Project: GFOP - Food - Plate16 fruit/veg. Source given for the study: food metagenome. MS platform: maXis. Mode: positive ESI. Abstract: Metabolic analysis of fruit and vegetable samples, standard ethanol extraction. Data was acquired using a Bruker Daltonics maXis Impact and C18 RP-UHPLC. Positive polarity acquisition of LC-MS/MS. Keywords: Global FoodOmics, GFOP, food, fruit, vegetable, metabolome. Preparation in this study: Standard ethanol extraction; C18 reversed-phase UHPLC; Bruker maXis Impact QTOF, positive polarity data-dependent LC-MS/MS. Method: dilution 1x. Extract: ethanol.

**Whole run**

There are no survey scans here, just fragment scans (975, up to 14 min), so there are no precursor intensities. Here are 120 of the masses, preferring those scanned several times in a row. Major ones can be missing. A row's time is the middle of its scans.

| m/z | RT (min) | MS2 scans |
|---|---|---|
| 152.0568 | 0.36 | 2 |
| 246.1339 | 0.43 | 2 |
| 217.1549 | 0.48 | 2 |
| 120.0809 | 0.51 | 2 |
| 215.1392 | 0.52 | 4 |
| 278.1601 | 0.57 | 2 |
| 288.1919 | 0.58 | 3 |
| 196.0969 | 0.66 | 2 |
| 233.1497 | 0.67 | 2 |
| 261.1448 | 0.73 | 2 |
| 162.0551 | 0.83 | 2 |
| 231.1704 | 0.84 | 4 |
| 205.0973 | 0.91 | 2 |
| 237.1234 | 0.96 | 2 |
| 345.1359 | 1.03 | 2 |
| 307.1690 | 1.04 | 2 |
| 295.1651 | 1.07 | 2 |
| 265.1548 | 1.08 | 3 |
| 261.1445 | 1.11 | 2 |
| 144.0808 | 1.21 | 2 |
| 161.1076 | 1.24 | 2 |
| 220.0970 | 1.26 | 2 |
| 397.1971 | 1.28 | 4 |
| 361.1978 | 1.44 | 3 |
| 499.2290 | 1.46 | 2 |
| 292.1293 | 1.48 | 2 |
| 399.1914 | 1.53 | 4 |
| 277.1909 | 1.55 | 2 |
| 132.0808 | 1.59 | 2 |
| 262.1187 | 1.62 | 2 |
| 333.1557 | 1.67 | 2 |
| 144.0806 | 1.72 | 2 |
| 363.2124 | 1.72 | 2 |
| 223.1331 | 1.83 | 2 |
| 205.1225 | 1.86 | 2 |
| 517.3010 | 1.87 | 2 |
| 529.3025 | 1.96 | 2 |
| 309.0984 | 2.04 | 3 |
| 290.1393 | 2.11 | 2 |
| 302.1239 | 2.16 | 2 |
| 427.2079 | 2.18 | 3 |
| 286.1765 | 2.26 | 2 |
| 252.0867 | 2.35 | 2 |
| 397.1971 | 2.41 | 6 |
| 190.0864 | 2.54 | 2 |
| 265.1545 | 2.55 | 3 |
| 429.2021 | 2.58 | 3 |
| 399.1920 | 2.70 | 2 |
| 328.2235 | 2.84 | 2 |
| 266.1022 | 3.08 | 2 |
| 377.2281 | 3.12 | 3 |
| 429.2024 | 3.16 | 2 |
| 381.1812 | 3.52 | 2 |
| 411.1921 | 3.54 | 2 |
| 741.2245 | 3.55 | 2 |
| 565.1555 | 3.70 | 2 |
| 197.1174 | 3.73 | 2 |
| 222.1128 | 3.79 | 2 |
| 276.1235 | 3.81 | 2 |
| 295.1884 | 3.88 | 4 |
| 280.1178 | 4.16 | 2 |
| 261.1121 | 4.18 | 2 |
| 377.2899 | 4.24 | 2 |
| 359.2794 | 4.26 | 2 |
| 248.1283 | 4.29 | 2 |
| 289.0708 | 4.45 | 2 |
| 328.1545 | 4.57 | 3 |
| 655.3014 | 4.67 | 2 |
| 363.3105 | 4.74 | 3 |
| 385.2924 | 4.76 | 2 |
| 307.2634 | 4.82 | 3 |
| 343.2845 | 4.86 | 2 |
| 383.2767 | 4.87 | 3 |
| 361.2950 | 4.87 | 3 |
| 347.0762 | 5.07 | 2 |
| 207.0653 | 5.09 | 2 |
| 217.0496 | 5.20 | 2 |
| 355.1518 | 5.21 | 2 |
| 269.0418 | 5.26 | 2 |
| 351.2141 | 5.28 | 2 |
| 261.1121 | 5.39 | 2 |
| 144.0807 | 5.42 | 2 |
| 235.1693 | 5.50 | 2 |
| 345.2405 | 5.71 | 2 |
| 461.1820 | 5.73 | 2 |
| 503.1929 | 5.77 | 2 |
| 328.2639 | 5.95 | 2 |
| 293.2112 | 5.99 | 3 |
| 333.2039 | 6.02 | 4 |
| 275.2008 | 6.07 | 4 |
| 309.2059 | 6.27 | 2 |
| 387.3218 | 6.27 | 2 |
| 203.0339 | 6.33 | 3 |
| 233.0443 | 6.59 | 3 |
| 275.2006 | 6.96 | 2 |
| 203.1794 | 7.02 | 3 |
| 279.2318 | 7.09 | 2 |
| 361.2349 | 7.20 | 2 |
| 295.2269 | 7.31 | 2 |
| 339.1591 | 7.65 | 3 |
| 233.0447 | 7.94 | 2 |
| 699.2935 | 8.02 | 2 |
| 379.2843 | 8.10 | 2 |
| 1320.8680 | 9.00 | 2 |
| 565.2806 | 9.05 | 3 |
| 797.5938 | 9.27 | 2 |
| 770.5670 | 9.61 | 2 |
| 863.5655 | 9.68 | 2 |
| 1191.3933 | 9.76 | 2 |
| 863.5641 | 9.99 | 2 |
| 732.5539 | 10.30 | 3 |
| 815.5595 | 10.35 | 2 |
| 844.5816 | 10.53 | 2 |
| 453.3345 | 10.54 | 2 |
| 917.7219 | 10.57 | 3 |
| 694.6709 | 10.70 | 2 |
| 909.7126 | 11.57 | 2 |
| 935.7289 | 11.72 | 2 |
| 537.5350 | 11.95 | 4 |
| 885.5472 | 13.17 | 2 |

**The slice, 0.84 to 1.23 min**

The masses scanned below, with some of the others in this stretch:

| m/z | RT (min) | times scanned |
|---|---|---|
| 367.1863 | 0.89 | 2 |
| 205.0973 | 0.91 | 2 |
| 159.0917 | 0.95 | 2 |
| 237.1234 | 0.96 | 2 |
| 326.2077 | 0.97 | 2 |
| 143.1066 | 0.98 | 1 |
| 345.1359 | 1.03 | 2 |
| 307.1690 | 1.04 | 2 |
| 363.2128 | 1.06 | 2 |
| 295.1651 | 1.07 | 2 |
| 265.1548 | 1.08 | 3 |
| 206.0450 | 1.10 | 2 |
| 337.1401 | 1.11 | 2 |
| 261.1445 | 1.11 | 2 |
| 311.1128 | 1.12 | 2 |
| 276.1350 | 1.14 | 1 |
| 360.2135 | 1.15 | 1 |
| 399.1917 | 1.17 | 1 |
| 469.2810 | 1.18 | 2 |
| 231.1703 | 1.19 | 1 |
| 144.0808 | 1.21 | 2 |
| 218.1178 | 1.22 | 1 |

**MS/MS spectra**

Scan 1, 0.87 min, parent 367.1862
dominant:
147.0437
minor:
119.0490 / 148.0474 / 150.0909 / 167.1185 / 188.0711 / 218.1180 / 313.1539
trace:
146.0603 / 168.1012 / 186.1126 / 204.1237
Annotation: C18H27N2O6+; most likely C18H26N2O6 as [M+H]+. No structure assigned.
Peak formulas, by exact mass: 119.0490 C8H7O+; 147.0437 C9H7O2+; 150.0909 C9H12NO+; 167.1185 C9H15N2O+; 186.1126 C9H16NO3+ (C9H11NO3 lost); 188.0711 C11H10NO2+ (C7H17NO4 lost); 218.1180 C13H16NO2+ (C5H11NO4 lost); 313.1539 C18H21N2O3+ (3 H2O lost)

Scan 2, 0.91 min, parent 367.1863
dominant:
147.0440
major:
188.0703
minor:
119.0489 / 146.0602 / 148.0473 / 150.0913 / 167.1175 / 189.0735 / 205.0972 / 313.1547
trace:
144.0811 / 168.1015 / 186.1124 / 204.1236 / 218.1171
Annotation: C18H27N2O6+; most likely C18H26N2O6 as [M+H]+. No structure assigned.
Peak formulas, by exact mass: 119.0489 C8H7O+; 144.0811 C10H10N+; 146.0602 C9H8NO+; 147.0440 C9H7O2+; 150.0913 C9H12NO+; 167.1175 C9H15N2O+; 186.1124 C9H16NO3+ (C9H11NO3 lost); 188.0703 C11H10NO2+ (C7H17NO4 lost); 205.0972 C11H13N2O2+ (C7H14O4 lost); 218.1171 C13H16NO2+ (C5H11NO4 lost); 313.1547 C18H21N2O3+ (3 H2O lost)

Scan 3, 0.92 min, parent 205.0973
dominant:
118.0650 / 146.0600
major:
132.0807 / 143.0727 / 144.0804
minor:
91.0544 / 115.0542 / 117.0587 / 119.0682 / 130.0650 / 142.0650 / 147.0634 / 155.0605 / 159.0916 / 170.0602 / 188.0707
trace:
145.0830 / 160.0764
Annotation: [M+H]+ of Tryptophan (C11H12N2O2); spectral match. C(N)(Cc1c[nH]c2ccccc12)C(=O)O. Belongs to Organoheterocyclic compounds / Indoles and derivatives.
Peak formulas, by exact mass: 91.0544 C7H7+ (C4H6N2O2 lost); 115.0542 C9H7+ (C2H6N2O2 lost); 118.0650 C8H8N+ (*c1c[nH]c2ccccc12); 130.0650 C9H8N+ indolylmethyl (quinolinium); 132.0807 C9H10N+ (*Cc1c[nH]c2ccccc12); 142.0650 C10H8N+ (CH5NO2 lost); 143.0727 C10H9N+•; 144.0804 C10H10N+ (CH3NO2 lost); 146.0600 C9H8NO+ (C2H5NO lost); 159.0916 C10H11N2+ tryptophan immonium; 170.0602 C11H8NO+ (H2O + NH3 lost); 188.0707 C11H10NO2+ (NH3 lost)

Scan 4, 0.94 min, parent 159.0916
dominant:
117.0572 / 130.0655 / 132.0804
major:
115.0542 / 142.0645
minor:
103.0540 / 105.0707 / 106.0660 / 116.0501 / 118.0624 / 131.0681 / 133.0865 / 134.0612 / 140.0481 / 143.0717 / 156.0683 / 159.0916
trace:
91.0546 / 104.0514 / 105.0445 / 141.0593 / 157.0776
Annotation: C10H11N2+; most likely C10H10N2 as [M+H]+. No structure assigned. Class: Indoles and derivatives.
Candidates for C10H10N2 [M+H]+, with the chance of each: 1,2,3,4-tetrahydropyrrolo[2,3-b]indole, c1ccc2c3c([nH]c2c1)NCC3, p=0.39; 3-(aziridin-2-yl)-1H-indole, c1ccc2c(C3CN3)c[nH]c2c1, p=0.10; 2-(1H-indol-3-yl)ethanimine, N=CCc1c[nH]c2ccccc12, p=0.06; none of these, p=0.45
Peak formulas, by exact mass: 91.0546 C7H7+ (C3H4N2 lost); 103.0540 C8H7+ (C2H4N2 lost); 105.0707 C8H9+ (C2H2N2 lost); 106.0660 C7H8N+ (C3H3N lost); 115.0542 C9H7+ (CH4N2 lost); 116.0501 C8H6N+ (C2H5N lost); 117.0572 C8H7N+•; 130.0655 C9H8N+ (CH3N lost); 132.0804 C9H10N+ (HCN lost); 142.0645 C10H8N+ (NH3 lost); 159.0916 C10H11N2+ precursor

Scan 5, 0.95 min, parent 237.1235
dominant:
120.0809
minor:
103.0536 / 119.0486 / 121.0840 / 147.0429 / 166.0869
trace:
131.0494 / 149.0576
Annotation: C12H17N2O3+; most likely C12H16N2O3 as [M+H]+. No structure assigned. Class: Carboxylic acids and derivatives.
Candidates for C12H16N2O3 [M+H]+, with the chance of each: 2-(ethylcarbamoylamino)-3-phenylpropanoic acid, CCNC(=O)NC(Cc1ccccc1)C(=O)O, p=0.14; Ala-phe, CC(N)C(=O)NC(Cc1ccccc1)C(=O)O, p=0.11; beta-Ala-Phe, NCCC(=O)NC(Cc1ccccc1)C(=O)O, p=0.05; none of these, p=0.70
Peak formulas, by exact mass: 103.0536 C8H7+ (C4H10N2O3 lost); 119.0486 C8H7O+ (C4H10N2O2 lost); 120.0809 C8H10N+ (C4H7NO3 lost); 131.0494 C9H7O+ (C3H10N2O2 lost); 166.0869 C9H12NO2+ (C3H5NO lost)

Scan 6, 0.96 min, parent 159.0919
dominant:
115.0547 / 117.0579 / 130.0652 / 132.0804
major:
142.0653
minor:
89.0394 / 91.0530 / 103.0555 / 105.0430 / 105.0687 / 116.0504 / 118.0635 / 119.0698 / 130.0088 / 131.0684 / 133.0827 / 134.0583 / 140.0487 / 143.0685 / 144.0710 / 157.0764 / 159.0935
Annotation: C10H11N2+; most likely C10H10N2 as [M+H]+. No structure assigned. Class: Indoles and derivatives.
Candidates for C10H10N2 [M+H]+, with the chance of each: 1,2,3,4-tetrahydropyrrolo[2,3-b]indole, c1ccc2c3c([nH]c2c1)NCC3, p=0.39; 3-(aziridin-2-yl)-1H-indole, c1ccc2c(C3CN3)c[nH]c2c1, p=0.10; 2-(1H-indol-3-yl)ethanimine, N=CCc1c[nH]c2ccccc12, p=0.06; none of these, p=0.45
Peak formulas, by exact mass: 89.0394 C7H5+ (C3H6N2 lost); 115.0547 C9H7+ (CH4N2 lost); 116.0504 C8H6N+ (C2H5N lost); 117.0579 C8H7N+•; 130.0652 C9H8N+ (CH3N lost); 132.0804 C9H10N+ (HCN lost); 142.0653 C10H8N+ (NH3 lost); 159.0935 C10H11N2+ precursor

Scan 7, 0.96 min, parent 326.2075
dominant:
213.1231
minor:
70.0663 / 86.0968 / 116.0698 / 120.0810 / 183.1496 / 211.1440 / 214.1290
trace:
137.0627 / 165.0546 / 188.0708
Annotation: [M+H]+ of C16H27N3O4; a weak lead is Ile-Pro-Pro, CCC(C)C(N)C(=O)N1CCCC1C(=O)N1CCCC1C(=O)O or something close to it. Class: Polypeptides.
Candidates for C16H27N3O4 [M+H]+, with the chance of each: Ile-Pro-Pro, CCC(C)C(N)C(=O)N1CCCC1C(=O)N1CCCC1C(=O)O, p=0.34; Leu-Pro-Pro, CC(C)CC(N)C(=O)N1CCCC1C(=O)N1CCCC1C(=O)O, p=0.30; none of these, p=0.36
Peak formulas, by exact mass: 86.0968 C5H12N+; 116.0698 C5H10NO2+; 120.0810 C8H10N+; 183.1496 C10H19N2O+ (C6H9NO3 lost); 211.1440 C11H19N2O2+ (C5H9NO2 lost); 213.1231 C10H17N2O3+ (C6H11NO lost)

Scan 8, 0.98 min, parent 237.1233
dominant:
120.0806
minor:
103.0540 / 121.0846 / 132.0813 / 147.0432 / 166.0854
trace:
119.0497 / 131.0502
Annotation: C12H17N2O3+; most likely C12H16N2O3 as [M+H]+. No structure assigned. Class: Carboxylic acids and derivatives.
Candidates for C12H16N2O3 [M+H]+, with the chance of each: 2-(ethylcarbamoylamino)-3-phenylpropanoic acid, CCNC(=O)NC(Cc1ccccc1)C(=O)O, p=0.14; Ala-phe, CC(N)C(=O)NC(Cc1ccccc1)C(=O)O, p=0.11; beta-Ala-Phe, NCCC(=O)NC(Cc1ccccc1)C(=O)O, p=0.05; none of these, p=0.70
Peak formulas, by exact mass: 103.0540 C8H7+ (C4H10N2O3 lost); 119.0497 C8H7O+ (C4H10N2O2 lost); 120.0806 C8H10N+ (C4H7NO3 lost); 132.0813 C9H10N+ (C3H7NO3 lost); 147.0432 C9H7O2+ (C3H10N2O lost); 166.0854 C9H12NO2+ (C3H5NO lost)

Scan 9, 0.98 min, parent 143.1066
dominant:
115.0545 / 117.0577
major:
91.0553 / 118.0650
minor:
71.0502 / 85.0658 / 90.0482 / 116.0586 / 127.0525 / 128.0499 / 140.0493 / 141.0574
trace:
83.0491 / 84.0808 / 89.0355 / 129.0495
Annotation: Best ion formula, uncertain: C8H15O2+. Much of the strong signal is not assigned to this ion.

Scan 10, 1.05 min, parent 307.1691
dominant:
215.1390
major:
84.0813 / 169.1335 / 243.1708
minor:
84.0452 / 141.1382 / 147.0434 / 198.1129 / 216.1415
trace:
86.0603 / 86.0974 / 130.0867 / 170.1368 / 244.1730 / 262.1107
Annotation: Fragments with one fitting formula: 169.1335 C9H17N2O+, 141.1382 C8H17N2+, 84.0813 C5H10N+. Often a marker: 84.0813 (lysine or pipecolate immonium); isomers are possible. Candidate ion formulas, none certain: C13H27N2O4S+ 0.23.

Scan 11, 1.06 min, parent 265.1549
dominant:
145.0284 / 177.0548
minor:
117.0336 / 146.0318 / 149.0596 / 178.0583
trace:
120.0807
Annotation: Level 2: Feruloylputrescine | C14H20N2O3 | [M+H]+ | COc1cc(C=CC(=O)NCCCCN)ccc1O. (Phenylpropanoids and polyketides / Cinnamic acids and derivatives).
Peak formulas, by exact mass: 117.0336 C8H5O+ (C6H16N2O2 lost); 145.0284 C9H5O2+; 149.0596 C9H9O2+ (*C=Cc1ccc(O)c(OC)c1); 177.0548 C10H9O3+ feruloyl acylium

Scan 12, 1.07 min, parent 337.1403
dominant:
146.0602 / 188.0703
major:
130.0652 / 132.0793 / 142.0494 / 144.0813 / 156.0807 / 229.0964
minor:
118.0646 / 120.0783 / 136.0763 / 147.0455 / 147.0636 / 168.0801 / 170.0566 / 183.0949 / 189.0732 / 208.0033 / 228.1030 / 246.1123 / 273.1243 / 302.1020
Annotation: C16H21N2O6+; most likely C16H20N2O6 as [M+H]+. No structure assigned.
Candidates for C16H20N2O6 [M+H]+, with the chance of each: NC(Cc1cn(C2OCC(O)C(O)C2O)c2ccccc12)C(=O)O, p=0.11; NC(Cc1cn(C2OC(CO)C(O)C2O)c2ccccc12)C(=O)O (in silico), p=0.09; O=C(O)C1Cc2c([nH]c3ccccc23)C(C(O)C(O)C(O)CO)N1, p=0.08; NC(Cc1c(C2OCC(O)C(O)C2O)[nH]c2ccccc12)C(=O)O, p=0.07; none of these, p=0.65
Peak formulas, by exact mass: 118.0646 C8H8N+; 130.0652 C9H8N+; 136.0763 C8H10NO+; 142.0494 C6H8NO3+ (C10H13NO3 lost); 144.0813 C10H10N+ (C6H11NO6 lost); 146.0602 C9H8NO+ (C7H13NO5 lost); 156.0807 C11H10N+ (C5H11NO6 lost); 168.0801 C12H10N+ (C4H11NO6 lost); 170.0566 C8H10O4+•; 188.0703 C11H10NO2+ (C5H11NO4 lost); 229.0964 C13H13N2O2+ (C3H8O4 lost); 246.1123 C14H16NO3+ (C2H5NO3 lost); 273.1243 C15H17N2O3+ (CH2O2 + H2O lost); 302.1020 C16H16NO5+ (H2O + NH3 lost)

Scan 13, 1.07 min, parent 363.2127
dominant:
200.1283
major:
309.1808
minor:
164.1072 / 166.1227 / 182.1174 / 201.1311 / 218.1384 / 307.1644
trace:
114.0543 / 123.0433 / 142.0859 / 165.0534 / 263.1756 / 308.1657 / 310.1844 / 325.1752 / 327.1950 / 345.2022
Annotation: Best ion formula, uncertain: C16H31N2O7+.
Candidates for C16H30N2O7 [M+H]+, with the chance of each: CC(C)C(NC(=O)C(NCC1(O)OCCC(O)C1O)C(C)C)C(=O)O (in silico), p=0.17; none of these, p=0.83
Peak formulas, by exact mass: 114.0543 C5H8NO2+; 164.1072 C10H14NO+; 166.1227 C10H16NO+ (C6H15NO6 lost); 182.1174 C10H16NO2+ (C6H15NO5 lost); 200.1283 C10H18NO3+ (C6H13NO4 lost); 218.1384 C10H20NO4+ (C6H11NO3 lost); 309.1808 C16H25N2O4+ (3 H2O lost)

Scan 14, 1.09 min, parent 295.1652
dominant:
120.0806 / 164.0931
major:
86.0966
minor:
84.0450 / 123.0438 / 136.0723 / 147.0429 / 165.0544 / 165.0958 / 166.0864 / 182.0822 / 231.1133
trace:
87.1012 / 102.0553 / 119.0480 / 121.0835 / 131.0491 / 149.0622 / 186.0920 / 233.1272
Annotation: The ion is C15H23N2O4+. Class: Carboxylic acids and derivatives.
Peak formulas, by exact mass: 84.0450 C4H6NO+; 86.0966 C5H12N+; 120.0806 C8H10N+ (C7H13NO4 lost); 123.0438 C7H7O2+ (C8H16N2O2 lost); 165.0544 C9H9O3+ (C6H14N2O lost); 166.0864 C9H12NO2+ (C6H11NO2 lost); 182.0822 C9H12NO3+ (C6H11NO lost); 231.1133 C13H15N2O2+

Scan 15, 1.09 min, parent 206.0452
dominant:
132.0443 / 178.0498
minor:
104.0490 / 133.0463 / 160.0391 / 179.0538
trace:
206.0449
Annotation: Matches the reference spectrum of xanthurenic acid. Formula C10H7NO4, ion [M+H]+, structure O=c1cc(C(=O)O)[nH]c2c(O)cccc12. Belongs to Organoheterocyclic compounds / Quinolines and derivatives.
Peak formulas, by exact mass: 104.0490 C7H6N+ (C3H2O4 lost); 132.0443 C8H6NO+ (C2H2O3 lost); 160.0391 C9H6NO2+ (CH2O2 lost); 178.0498 C9H8NO3+ (CO lost); 206.0449 C10H8NO4+ precursor

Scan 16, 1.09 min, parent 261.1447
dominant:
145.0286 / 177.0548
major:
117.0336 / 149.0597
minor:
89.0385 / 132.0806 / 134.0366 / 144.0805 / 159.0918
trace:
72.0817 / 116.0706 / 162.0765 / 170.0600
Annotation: No confident match or formula.

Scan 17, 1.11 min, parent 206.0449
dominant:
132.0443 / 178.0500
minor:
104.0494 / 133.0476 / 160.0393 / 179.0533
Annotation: Level 2: xanthurenic acid | C10H7NO4 | [M+H]+ | O=C(O)c1cc(=O)c2cccc(O)c2[nH]1. Belongs to Organoheterocyclic compounds / Quinolines and derivatives.
Peak formulas, by exact mass: 104.0494 C7H6N+ (C3H2O4 lost); 132.0443 C8H6NO+ (C2H2O3 lost); 160.0393 C9H6NO2+ (CH2O2 lost); 178.0500 C9H8NO3+ (CO lost)

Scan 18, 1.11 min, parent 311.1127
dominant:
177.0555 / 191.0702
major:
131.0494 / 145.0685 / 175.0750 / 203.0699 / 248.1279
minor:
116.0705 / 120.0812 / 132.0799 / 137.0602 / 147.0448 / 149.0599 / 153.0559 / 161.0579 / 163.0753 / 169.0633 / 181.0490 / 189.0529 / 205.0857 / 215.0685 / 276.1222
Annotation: Mass differences fit C6H10O5 to 149.0599, C6H12O6 to 131.0494. Fragments with one fitting formula: 137.0602 C8H9O2+, 120.0812 C8H10N+, 116.0705 C5H10NO2+. Often a marker: 120.0812 (phenylalanine immonium); isomers are possible.

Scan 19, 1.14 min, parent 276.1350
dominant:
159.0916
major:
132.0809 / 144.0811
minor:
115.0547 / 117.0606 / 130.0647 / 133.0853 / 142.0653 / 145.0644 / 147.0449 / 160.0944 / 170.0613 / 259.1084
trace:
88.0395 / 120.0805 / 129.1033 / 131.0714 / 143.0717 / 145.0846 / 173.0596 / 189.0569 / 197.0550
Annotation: [M+H]+ of C14H17N3O3; a weak lead is tryptophylalanine, CC(NC(=O)C(N)Cc1c[nH]c2ccccc12)C(=O)O or something close to it. Class: Carboxylic acids and derivatives.
Peak formulas, by exact mass: 115.0547 C9H7+ (C5H11N3O3 lost); 120.0805 C8H10N+ (C6H8N2O3 lost); 130.0647 C9H8N+ (C5H10N2O3 lost); 132.0809 C9H10N+ (C5H8N2O3 lost); 142.0653 C10H8N+ (C4H10N2O3 lost); 144.0811 C10H10N+ (C4H8N2O3 lost); 145.0644 C10H9O+ (C4H9N3O2 lost); 147.0449 C9H7O2+ (C5H11N3O lost); 159.0916 C10H11N2+ (C4H7NO3 lost); 259.1084 C14H15N2O3+ (NH3 lost)

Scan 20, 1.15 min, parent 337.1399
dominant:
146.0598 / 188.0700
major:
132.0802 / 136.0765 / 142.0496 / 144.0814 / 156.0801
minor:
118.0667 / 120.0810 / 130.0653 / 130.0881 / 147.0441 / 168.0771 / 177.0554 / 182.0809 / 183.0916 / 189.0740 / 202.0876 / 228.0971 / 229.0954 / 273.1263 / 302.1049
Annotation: C16H21N2O6+; most likely C16H20N2O6 as [M+H]+. No structure assigned.
Candidates for C16H20N2O6 [M+H]+, with the chance of each: NC(Cc1cn(C2OCC(O)C(O)C2O)c2ccccc12)C(=O)O, p=0.11; NC(Cc1cn(C2OC(CO)C(O)C2O)c2ccccc12)C(=O)O (in silico), p=0.09; O=C(O)C1Cc2c([nH]c3ccccc23)C(C(O)C(O)C(O)CO)N1, p=0.08; NC(Cc1c(C2OCC(O)C(O)C2O)[nH]c2ccccc12)C(=O)O, p=0.07; none of these, p=0.65
Peak formulas, by exact mass: 120.0810 C8H10N+; 130.0653 C9H8N+; 132.0802 C9H10N+; 136.0765 C8H10NO+; 142.0496 C6H8NO3+ (C10H13NO3 lost); 144.0814 C10H10N+ (C6H11NO6 lost); 146.0598 C9H8NO+ (C7H13NO5 lost); 147.0441 C9H7O2+ (C7H14N2O4 lost); 156.0801 C11H10N+ (C5H11NO6 lost); 177.0554 C10H9O3+ (C6H12N2O3 lost); 182.0809 C9H12NO3+ (C7H9NO3 lost); 183.0916 C12H11N2+ (C4H10O6 lost); 188.0700 C11H10NO2+ (C5H11NO4 lost); 229.0954 C10H15NO5+•

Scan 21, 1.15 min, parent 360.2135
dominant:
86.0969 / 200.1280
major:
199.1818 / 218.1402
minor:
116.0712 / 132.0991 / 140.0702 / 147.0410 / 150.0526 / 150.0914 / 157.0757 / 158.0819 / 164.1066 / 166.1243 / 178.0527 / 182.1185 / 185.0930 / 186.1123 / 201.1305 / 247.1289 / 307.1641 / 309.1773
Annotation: Best ion formula, uncertain: C16H30N3O6+.
Peak formulas, by exact mass: 86.0969 C5H12N+; 116.0712 C5H10NO2+; 140.0702 C7H10NO2+; 147.0410 C4H7N2O4+; 150.0914 C9H12NO+; 157.0757 C10H9N2+; 158.0819 C7H12NO3+; 164.1066 C10H14NO+ (C6H16N2O5 lost); 182.1185 C10H16NO2+ (C6H14N2O4 lost); 185.0930 C8H13N2O3+ (C8H17NO3 lost); 186.1123 C9H16NO3+ (C7H14N2O3 lost); 200.1280 C10H18NO3+ (C6H12N2O3 lost); 247.1289 C10H19N2O5+ (C6H11NO lost)

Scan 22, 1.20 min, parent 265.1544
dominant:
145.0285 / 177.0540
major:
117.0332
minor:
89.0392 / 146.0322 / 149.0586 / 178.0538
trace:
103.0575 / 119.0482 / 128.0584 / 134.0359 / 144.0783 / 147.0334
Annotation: Feruloylputrescine, COc1cc(C=CC(=O)NCCCCN)ccc1O or a close isomer (C14H20N2O3, [M+H]+). Class: Cinnamic acids and derivatives.
Candidates for C14H20N2O3 [M+H]+, with the chance of each: Feruloylputrescine, COc1cc(C=CC(=O)NCCCCN)ccc1O, p=0.48; none of these, p=0.52
Peak formulas, by exact mass: 89.0392 C7H5+ (C7H16N2O3 lost); 117.0332 C8H5O+ (C6H16N2O2 lost); 145.0285 C9H5O2+; 177.0540 C10H9O3+ (C4H12N2 lost)

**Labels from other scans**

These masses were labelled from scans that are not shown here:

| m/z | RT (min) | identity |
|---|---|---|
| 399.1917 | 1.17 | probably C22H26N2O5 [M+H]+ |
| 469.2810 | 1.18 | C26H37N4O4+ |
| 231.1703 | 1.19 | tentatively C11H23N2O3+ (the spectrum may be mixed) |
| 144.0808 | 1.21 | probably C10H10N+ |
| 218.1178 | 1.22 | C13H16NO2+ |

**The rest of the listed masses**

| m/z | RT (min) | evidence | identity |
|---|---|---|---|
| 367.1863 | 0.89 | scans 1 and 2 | probably C18H26N2O6 [M+H]+ |
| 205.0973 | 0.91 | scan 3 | putatively Tryptophan, C11H12N2O2 [M+H]+ |
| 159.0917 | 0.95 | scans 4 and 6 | probably C10H10N2 [M+H]+ |
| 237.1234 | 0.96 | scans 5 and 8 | probably C12H16N2O3 [M+H]+ |
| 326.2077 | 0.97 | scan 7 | tentatively Ile-Pro-Pro or an isomer, C16H27N3O4 [M+H]+ |
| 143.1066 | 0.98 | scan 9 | tentatively C8H15O2+ (the spectrum may be mixed) |
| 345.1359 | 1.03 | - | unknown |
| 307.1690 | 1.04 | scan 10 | unknown |
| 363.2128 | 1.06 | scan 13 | tentatively C16H31N2O7+ |
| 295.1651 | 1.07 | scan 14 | C15H23N2O4+ |
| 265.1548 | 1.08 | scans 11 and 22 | putatively Feruloylputrescine, C14H20N2O3 [M+H]+ |
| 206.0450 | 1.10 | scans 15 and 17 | putatively xanthurenic acid, C10H7NO4 [M+H]+ |
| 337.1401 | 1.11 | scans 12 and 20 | probably C16H20N2O6 [M+H]+ |
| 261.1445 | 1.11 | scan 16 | unknown |
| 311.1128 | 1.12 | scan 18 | unknown |
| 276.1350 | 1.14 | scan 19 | tentatively tryptophylalanine or an isomer, C14H17N3O3 [M+H]+ |
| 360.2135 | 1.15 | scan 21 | tentatively C16H30N3O6+ |